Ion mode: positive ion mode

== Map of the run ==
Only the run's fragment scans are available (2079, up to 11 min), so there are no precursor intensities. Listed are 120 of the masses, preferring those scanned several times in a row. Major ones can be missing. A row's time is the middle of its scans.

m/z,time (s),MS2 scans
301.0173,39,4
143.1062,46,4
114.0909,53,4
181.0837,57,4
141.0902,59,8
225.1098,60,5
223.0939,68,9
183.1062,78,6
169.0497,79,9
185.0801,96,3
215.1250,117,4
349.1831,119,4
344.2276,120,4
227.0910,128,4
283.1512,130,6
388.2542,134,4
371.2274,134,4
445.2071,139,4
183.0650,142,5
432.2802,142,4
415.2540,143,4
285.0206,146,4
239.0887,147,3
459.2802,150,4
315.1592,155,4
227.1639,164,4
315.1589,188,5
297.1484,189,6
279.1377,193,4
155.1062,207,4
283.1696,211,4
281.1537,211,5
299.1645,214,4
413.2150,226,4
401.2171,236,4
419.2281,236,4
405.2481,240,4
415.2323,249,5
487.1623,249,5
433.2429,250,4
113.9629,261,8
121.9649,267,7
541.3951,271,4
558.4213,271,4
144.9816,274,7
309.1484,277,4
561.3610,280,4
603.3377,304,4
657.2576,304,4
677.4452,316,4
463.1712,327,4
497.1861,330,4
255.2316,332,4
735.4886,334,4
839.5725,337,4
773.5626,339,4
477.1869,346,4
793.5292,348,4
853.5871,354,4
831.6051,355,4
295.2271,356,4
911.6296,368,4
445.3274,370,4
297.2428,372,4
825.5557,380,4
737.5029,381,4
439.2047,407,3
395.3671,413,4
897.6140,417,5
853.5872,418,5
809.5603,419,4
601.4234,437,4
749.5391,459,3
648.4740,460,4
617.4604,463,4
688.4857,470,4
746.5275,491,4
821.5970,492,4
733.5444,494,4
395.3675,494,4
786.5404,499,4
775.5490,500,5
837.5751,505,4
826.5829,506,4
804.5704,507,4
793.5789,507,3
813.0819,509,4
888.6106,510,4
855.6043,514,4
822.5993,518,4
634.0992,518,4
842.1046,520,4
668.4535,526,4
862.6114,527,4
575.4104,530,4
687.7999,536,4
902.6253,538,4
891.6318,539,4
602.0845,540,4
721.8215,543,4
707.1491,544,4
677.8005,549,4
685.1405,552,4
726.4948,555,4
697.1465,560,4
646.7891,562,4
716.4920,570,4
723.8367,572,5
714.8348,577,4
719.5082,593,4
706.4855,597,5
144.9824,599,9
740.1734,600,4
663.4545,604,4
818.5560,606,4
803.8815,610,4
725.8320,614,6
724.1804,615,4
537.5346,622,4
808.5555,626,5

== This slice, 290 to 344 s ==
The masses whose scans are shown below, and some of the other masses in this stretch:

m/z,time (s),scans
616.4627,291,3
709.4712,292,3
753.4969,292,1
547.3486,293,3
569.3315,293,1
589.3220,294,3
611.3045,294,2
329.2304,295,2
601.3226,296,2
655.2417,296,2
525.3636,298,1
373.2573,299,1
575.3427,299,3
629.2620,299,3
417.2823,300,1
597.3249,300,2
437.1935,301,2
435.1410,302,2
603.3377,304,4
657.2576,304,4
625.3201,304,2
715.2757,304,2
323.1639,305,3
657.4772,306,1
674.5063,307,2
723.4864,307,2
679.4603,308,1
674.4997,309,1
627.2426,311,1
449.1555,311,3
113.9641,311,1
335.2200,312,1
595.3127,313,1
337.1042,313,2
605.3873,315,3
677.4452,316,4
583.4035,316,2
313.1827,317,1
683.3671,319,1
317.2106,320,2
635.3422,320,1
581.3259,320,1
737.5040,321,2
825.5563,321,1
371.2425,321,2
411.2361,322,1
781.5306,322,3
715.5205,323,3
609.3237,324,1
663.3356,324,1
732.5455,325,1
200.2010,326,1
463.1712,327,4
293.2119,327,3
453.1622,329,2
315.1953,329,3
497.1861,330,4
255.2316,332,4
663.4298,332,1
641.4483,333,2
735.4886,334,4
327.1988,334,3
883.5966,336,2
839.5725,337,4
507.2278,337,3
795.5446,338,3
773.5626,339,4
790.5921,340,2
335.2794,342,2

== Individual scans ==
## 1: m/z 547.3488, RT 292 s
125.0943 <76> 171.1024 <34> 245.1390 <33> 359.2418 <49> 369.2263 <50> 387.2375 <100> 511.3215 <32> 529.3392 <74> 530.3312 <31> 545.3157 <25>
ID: Ion formula C28H51O10+; adduct and structure open. This scan alone may not settle the call.

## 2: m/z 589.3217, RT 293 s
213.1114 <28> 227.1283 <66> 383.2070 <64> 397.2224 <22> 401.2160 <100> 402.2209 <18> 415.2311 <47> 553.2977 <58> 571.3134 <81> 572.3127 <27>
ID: Ion formula probably C29H49O12+.
Annotated peaks: 213.1114 C11H17O4+; 227.1283 C12H19O4+; 383.2070 C20H31O7+; 397.2224 C21H33O7+; 401.2160 C20H33O8+; 415.2311 C21H35O8+; 553.2977 C29H45O10+ (loss of 2 H2O)

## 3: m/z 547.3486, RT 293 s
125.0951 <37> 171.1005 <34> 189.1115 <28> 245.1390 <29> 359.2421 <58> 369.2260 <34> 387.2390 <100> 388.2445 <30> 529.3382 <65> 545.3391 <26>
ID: Ion formula probably C28H51O10+. (p = 0.88).
Annotated peaks: 125.0951 C8H13O+; 171.1005 C9H15O3+; 189.1115 C9H17O4+; 245.1390 C12H21O5+; 359.2421 C19H35O6+; 369.2260 C20H33O6+; 529.3382 C28H49O9+ (loss of H2O)

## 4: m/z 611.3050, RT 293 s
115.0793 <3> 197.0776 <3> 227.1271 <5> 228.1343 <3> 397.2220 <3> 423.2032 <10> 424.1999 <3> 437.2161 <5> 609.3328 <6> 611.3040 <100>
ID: Ion formula C29H48NaO12+; adduct and structure open. This scan alone may not settle the call.

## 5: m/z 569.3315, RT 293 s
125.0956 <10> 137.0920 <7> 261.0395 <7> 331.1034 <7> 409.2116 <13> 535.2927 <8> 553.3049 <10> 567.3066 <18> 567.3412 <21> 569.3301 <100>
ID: Ion formula probably C30H49O10+. This scan alone may not settle the call.

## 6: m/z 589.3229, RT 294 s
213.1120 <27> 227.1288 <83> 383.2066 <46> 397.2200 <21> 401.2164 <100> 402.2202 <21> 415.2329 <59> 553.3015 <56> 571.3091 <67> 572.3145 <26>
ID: Ion formula probably C29H49O12+.
Annotated peaks: 213.1120 C11H17O4+; 383.2066 C20H31O7+; 397.2200 C21H33O7+; 401.2164 C20H33O8+; 415.2329 C21H35O8+; 553.3015 C29H45O10+ (loss of 2 H2O); 571.3091 C29H47O11+ (loss of H2O)

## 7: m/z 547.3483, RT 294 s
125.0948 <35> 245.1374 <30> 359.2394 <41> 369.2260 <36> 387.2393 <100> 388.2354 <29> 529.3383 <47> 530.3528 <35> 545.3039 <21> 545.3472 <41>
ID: Ion formula probably C28H51O10+. This scan alone may not settle the call.

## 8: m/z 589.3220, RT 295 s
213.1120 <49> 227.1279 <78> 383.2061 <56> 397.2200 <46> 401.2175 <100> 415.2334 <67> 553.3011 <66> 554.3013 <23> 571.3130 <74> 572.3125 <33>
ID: Ion formula probably C29H49O12+.
Annotated peaks: 213.1120 C11H17O4+; 227.1279 C12H19O4+; 383.2061 C20H31O7+; 397.2200 C21H33O7+; 401.2175 C20H33O8+; 415.2334 C21H35O8+; 553.3011 C29H45O10+ (loss of 2 H2O)

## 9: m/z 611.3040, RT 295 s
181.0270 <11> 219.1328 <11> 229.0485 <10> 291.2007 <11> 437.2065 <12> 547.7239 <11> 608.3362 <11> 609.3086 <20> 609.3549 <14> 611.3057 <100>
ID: Ion formula probably C29H48NaO12+. This scan alone may not settle the call.

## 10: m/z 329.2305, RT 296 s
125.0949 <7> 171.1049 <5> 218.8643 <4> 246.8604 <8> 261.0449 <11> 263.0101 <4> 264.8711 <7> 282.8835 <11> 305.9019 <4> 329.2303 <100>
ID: Ion formula probably C18H33O5+. This scan alone may not settle the call.

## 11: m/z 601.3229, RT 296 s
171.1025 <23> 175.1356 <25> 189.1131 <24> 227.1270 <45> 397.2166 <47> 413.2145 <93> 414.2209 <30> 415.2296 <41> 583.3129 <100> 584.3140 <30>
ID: Ion formula C30H49O12+; adduct and structure open. This scan alone may not settle the call.

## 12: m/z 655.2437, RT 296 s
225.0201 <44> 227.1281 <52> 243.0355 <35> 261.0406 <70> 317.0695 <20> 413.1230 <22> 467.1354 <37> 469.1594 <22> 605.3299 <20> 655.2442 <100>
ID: Unknown.

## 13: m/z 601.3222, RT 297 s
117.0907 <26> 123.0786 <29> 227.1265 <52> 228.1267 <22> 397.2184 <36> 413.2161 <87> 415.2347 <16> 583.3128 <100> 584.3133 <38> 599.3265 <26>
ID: Ion formula C30H49O12+; adduct and structure open. This scan alone may not settle the call. (p = 0.91).
Annotated peaks: 117.0907 C6H13O2+; 227.1265 C12H19O4+; 413.2161 C21H33O8+; 583.3128 C30H47O11+ (loss of H2O)

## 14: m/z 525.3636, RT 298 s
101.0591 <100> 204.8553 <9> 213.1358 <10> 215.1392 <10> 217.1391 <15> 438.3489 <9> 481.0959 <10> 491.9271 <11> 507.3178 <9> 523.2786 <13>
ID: Ion formula probably C26H53O10+. (p = 0.57).
Annotated peaks: 101.0591 C5H9O2+

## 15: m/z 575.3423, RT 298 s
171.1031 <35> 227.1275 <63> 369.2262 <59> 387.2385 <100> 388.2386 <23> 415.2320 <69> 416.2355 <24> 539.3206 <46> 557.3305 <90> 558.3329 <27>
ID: Ion formula probably C29H51O11+.
Annotated peaks: 227.1275 C12H19O4+; 369.2262 C20H33O6+; 387.2385 C20H35O7+; 415.2320 C21H35O8+; 539.3206 C29H47O9+ (loss of 2 H2O); 557.3305 C29H49O10+ (loss of H2O)

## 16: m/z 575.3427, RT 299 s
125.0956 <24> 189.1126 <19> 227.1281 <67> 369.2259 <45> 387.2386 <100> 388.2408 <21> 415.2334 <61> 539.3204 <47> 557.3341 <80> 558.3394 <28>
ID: Ion formula probably C29H51O11+.
Annotated peaks: 125.0956 C8H13O+; 189.1126 C9H17O4+; 227.1281 C12H19O4+; 369.2259 C20H33O6+; 387.2386 C20H35O7+; 415.2334 C21H35O8+; 539.3204 C29H47O9+ (loss of 2 H2O)

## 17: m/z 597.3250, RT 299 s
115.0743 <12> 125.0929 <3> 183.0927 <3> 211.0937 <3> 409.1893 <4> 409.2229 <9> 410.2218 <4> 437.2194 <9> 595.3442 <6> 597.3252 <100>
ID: Ion formula C29H50NaO11+; adduct and structure open. This scan alone may not settle the call.

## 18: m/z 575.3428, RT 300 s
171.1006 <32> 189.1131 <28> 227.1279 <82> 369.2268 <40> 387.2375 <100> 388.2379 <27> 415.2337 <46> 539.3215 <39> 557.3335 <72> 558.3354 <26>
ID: Ion formula probably C29H51O11+.
Annotated peaks: 171.1006 C9H15O3+; 227.1279 C12H19O4+; 369.2268 C20H33O6+; 387.2375 C20H35O7+; 415.2337 C21H35O8+; 539.3215 C29H47O9+ (loss of 2 H2O); 557.3335 C29H49O10+ (loss of H2O)

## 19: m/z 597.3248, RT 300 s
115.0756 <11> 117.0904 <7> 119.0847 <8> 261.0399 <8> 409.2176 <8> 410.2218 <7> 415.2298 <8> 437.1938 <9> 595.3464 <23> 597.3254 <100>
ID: Ion formula C29H50NaO11+; adduct and structure open. This scan alone may not settle the call.

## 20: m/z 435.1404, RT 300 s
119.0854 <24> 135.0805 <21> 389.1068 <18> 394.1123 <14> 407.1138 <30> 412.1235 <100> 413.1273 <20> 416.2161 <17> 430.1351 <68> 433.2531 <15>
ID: By mass alone: 135.0805 C9H11O+, 119.0854 C9H11+.

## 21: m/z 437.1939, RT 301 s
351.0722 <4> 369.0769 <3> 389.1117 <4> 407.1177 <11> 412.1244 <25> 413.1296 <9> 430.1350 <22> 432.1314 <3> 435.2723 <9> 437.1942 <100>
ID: Ion formula probably C24H30NaO6+. This scan alone may not settle the call.

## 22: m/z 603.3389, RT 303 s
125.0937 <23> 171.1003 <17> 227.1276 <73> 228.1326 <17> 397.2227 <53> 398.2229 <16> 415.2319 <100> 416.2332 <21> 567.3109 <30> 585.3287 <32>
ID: Ion formula probably C30H51O12+.
Annotated peaks: 171.1003 C9H15O3+; 227.1276 C12H19O4+; 397.2227 C21H33O7+; 415.2319 C21H35O8+

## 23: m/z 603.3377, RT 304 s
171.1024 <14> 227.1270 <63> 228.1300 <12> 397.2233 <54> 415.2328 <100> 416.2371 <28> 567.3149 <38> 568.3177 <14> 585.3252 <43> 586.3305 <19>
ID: Ion formula probably C30H51O12+.
Annotated peaks: 227.1270 C12H19O4+; 415.2328 C21H35O8+; 567.3149 C30H47O10+ (loss of 2 H2O); 585.3252 C30H49O11+ (loss of H2O)

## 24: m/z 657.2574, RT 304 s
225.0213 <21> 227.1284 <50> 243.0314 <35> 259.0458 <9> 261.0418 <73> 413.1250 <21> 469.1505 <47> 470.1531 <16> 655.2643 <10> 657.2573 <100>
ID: No confident match or formula.

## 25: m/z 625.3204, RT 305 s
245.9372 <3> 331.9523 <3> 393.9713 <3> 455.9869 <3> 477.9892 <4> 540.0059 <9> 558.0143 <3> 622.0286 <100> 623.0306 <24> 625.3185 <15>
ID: Ion formula probably C30H50NaO12+. This ion alone may not settle the call. Some main peaks are unassigned, so the spectrum may be mixed.

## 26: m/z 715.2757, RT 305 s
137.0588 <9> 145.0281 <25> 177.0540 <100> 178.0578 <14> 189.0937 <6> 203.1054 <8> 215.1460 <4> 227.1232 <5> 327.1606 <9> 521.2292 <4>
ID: Ion formula probably C40H43O12+. This scan alone may not settle the call. (p = 0.72).
Annotated peaks: 137.0588 C8H9O2+; 145.0281 C9H5O2+; 177.0540 C10H9O3+; 203.1054 C13H15O2+; 521.2292 C34H33O5+
Structure candidates for C40H42O12 [M+H]+, most likely first: COc1cc(C=CC(=O)OCC(Cc2ccc(O)c(OC)c2)C(COC(=O)C=Cc2ccc(O)c(OC)c2)Cc2ccc(O)c(OC)c2)ccc1O 0.25; COc1ccc(C=CC(=O)OCC(Cc2ccc(O)c(OC)c2)C(COC(=O)C=Cc2ccc(O)c(OC)c2)Cc2ccc(O)c(OC)c2)cc1O 0.06; COc1cc(C=CC(=O)Oc2ccc(CC(CO)C(CO)Cc3ccc(OC(=O)C=Cc4ccc(O)c(OC)c4)c(OC)c3)cc2OC)ccc1O 0.03; not listed 0.66

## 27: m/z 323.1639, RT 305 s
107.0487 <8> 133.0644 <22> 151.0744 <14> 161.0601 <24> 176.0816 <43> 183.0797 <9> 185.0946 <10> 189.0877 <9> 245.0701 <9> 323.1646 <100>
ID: Ion formula probably C21H23O3+. This scan alone may not settle the call.

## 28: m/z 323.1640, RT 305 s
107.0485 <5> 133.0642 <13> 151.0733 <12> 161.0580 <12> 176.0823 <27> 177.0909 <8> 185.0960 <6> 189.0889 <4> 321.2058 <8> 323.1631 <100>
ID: Ion formula probably C21H23O3+. This scan alone may not settle the call. (p = 0.81).
Annotated peaks: 107.0485 C7H7O+; 133.0642 C9H9O+; 176.0823 C11H12O2+•; 177.0909 C11H13O2+; 185.0960 C13H13O+; 323.1631 C21H23O3+ (precursor)

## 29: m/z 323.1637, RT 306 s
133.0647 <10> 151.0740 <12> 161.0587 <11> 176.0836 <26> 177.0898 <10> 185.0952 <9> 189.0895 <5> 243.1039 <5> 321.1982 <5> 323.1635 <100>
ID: Ion formula C21H23O3+; adduct and structure open. (p = 0.94).
Annotated peaks: 133.0647 C9H9O+; 161.0587 C10H9O2+; 176.0836 C11H12O2+•; 185.0952 C13H13O+; 323.1635 C21H23O3+ (precursor)

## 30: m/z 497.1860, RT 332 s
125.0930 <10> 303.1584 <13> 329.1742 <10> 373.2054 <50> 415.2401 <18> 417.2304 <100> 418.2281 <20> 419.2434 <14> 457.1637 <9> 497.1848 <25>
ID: Candidate ion formulas, none certain: C23H34N2O6PS+, score 0.08.

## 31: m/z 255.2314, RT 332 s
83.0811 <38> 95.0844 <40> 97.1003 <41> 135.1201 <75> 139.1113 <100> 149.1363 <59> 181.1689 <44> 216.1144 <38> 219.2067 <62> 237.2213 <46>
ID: Ion formula C16H31O2+; adduct and structure open.

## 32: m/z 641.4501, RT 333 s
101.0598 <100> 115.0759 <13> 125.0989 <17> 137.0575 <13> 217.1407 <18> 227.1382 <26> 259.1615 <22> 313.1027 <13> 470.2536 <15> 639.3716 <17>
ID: Ion formula probably C32H65O12+. This scan alone may not settle the call. Some main peaks are unassigned, so the spectrum may be mixed.

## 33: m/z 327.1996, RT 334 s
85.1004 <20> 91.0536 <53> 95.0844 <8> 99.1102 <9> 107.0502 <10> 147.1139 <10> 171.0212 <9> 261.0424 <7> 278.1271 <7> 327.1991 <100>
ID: Ion formula probably C18H31O3S+. This scan alone may not settle the call.

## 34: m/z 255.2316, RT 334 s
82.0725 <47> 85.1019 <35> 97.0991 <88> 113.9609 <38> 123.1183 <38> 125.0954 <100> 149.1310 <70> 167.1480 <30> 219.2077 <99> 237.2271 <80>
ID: Ion C16H31O2+, likely [M+H]+ of C16H30O2; structure open.

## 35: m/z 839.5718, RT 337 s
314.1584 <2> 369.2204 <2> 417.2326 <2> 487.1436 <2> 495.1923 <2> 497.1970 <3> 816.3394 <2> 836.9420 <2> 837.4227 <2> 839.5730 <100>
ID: Ion formula probably C41H84NaO15+. This ion alone may not settle the call.

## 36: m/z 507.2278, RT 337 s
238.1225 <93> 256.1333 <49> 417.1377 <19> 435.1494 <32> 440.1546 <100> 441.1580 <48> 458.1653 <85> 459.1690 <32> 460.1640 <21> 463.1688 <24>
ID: Ion formula probably C32H31N2O4+. This scan alone may not settle the call.

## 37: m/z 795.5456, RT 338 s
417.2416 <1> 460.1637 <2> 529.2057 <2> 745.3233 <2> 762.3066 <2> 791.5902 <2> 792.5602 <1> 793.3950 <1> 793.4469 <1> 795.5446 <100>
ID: Ion formula C39H80NaO14+; adduct and structure open. This ion alone may not settle the call.

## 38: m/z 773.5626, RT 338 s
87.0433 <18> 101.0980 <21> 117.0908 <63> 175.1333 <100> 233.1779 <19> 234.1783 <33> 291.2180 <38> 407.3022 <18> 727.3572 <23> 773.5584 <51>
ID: Ion formula probably C39H81O14+. This scan alone may not settle the call.

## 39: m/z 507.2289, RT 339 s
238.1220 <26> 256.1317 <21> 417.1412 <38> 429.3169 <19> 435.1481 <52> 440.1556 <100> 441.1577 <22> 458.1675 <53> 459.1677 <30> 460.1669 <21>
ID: Ion formula probably C32H31N2O4+. This scan alone may not settle the call.

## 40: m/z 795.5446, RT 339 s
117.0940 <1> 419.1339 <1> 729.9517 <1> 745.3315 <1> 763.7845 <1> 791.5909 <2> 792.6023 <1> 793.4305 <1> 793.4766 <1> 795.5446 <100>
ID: Ion formula probably C39H80NaO14+. This ion alone may not settle the call.

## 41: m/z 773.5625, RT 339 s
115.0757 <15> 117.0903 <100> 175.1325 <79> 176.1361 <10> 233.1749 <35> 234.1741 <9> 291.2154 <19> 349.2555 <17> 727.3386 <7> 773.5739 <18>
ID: [M+H]+ of C39H80O14; best candidate, uncertain: CC(O)COC(C)COC(C)COC(C)COC(C)COC(C)COC(C)COC(C)COC(C)COC(C)COC(C)COC(C)COC(C)CO. (p = 0.66). Class: Organooxygen compounds.
Annotated peaks: 115.0757 C6H11O2+; 117.0903 C6H13O2+; 175.1325 C9H19O3+; 233.1749 C12H25O4+; 291.2154 C15H31O5+
Structure candidates for C39H80O14 [M+H]+, most likely first: CC(O)COC(C)COC(C)COC(C)COC(C)COC(C)COC(C)COC(C)COC(C)COC(C)COC(C)COC(C)COC(C)CO 0.66; not listed 0.34

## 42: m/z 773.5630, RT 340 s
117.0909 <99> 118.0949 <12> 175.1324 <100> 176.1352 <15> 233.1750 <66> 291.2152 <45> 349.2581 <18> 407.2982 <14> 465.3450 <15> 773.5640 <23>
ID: [M+H]+ of C39H80O14; best candidate, uncertain: CC(O)COC(C)COC(C)COC(C)COC(C)COC(C)COC(C)COC(C)COC(C)COC(C)COC(C)COC(C)COC(C)CO. (p = 0.67). Class: Organooxygen compounds.
Annotated peaks: 117.0909 C6H13O2+; 175.1324 C9H19O3+; 233.1750 C12H25O4+; 291.2152 C15H31O5+; 349.2581 C18H37O6+; 407.2982 C21H43O7+; 773.5640 C39H81O14+ (precursor)
Structure candidates for C39H80O14 [M+H]+, most likely first: CC(O)COC(C)COC(C)COC(C)COC(C)COC(C)COC(C)COC(C)COC(C)COC(C)COC(C)COC(C)COC(C)CO 0.67; not listed 0.33

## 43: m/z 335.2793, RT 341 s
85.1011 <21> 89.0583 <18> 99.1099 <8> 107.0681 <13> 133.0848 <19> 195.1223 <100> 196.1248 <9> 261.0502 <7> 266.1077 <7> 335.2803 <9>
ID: Ion C18H39O5+, likely [M+H]+ of C18H38O5; structure open. (p = 0.79). Class: Organooxygen compounds.
Annotated peaks: 85.1011 C6H13+; 195.1223 C8H19O5+; 335.2803 C18H39O5+ (precursor)

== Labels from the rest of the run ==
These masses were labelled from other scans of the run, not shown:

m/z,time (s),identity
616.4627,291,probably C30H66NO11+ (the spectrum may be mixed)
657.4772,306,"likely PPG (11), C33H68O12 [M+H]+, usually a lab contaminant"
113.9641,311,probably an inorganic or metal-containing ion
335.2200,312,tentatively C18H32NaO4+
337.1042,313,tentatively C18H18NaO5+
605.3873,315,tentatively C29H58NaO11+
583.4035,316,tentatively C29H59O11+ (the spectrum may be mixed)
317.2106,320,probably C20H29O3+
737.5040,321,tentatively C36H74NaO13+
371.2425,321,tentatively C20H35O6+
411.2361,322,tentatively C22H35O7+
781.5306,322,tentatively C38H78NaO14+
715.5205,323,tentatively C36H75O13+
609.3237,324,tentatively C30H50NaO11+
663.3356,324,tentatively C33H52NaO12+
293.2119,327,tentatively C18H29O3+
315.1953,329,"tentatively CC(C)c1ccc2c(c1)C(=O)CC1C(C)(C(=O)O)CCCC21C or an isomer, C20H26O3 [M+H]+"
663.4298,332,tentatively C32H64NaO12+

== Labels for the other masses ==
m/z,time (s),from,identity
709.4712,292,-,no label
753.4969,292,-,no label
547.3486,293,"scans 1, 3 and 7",probably C28H51O10+
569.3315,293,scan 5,tentatively C30H49O10+
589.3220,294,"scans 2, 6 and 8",tentatively C29H49O12+
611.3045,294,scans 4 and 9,probably C29H48NaO12+
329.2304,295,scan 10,tentatively C18H33O5+
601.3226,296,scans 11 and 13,probably C30H49O12+
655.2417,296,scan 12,no label
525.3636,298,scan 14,tentatively C26H53O10+
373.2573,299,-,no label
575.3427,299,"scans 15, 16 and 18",tentatively C29H51O11+
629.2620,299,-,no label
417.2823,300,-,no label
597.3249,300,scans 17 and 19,probably C29H50NaO11+
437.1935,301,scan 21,tentatively C24H30NaO6+
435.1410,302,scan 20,no label
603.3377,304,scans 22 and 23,tentatively C30H51O12+
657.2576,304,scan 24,no label
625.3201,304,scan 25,tentatively C30H50NaO12+ (the spectrum may be mixed)
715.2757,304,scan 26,tentatively C40H43O12+
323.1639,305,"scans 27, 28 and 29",tentatively C21H23O3+
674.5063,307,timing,"probably [M+NH4]+ of the molecule that gives 657.4772 (likely PPG (11)), usually a lab contaminant"
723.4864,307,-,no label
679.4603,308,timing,"probably [M+Na]+ of the molecule that gives 657.4772 (likely PPG (11)), usually a lab contaminant"
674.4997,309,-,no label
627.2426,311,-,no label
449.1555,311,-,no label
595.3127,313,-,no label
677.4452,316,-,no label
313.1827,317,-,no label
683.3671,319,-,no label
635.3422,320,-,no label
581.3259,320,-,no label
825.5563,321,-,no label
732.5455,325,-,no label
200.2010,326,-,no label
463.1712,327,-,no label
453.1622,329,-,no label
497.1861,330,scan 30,no label
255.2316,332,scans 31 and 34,probably C16H30O2 [M+H]+
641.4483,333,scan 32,tentatively C32H65O12+ (the spectrum may be mixed)
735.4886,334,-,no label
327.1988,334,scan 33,tentatively C18H31O3S+
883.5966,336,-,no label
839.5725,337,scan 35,tentatively C41H84NaO15+
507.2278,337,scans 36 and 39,tentatively C32H31N2O4+
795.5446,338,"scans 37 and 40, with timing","probably [M+Na]+ of the molecule that gives 773.5626 (C39H80O14), usually a lab contaminant"
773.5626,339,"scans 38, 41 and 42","tentatively CC(O)COC(C)COC(C)COC(C)COC(C)COC(C)COC(C)COC(C)COC(C)COC(C)COC(C)COC(C)COC(C)CO, C39H80O14 [M+H]+, usually a lab contaminant"
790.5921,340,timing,"probably [M+NH4]+ of the molecule that gives 773.5626 (C39H80O14), usually a lab contaminant"
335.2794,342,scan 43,probably C18H38O5 [M+H]+

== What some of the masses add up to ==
- At 306 s, 3 masses probably come from one molecule, likely PPG (11) (C33H68O12), usually a lab contaminant: 657.4772 [M+H]+, 679.4603 [M+Na]+ and 674.5063 [M+NH4]+.
- At 339 s, 3 masses probably come from one molecule, tentatively CC(O)COC(C)COC(C)COC(C)COC(C)COC(C)COC(C)COC(C)COC(C)COC(C)COC(C)COC(C)COC(C)CO (C39H80O14), usually a lab contaminant: 773.5626 [M+H]+, 795.5446 [M+Na]+ and 790.5921 [M+NH4]+.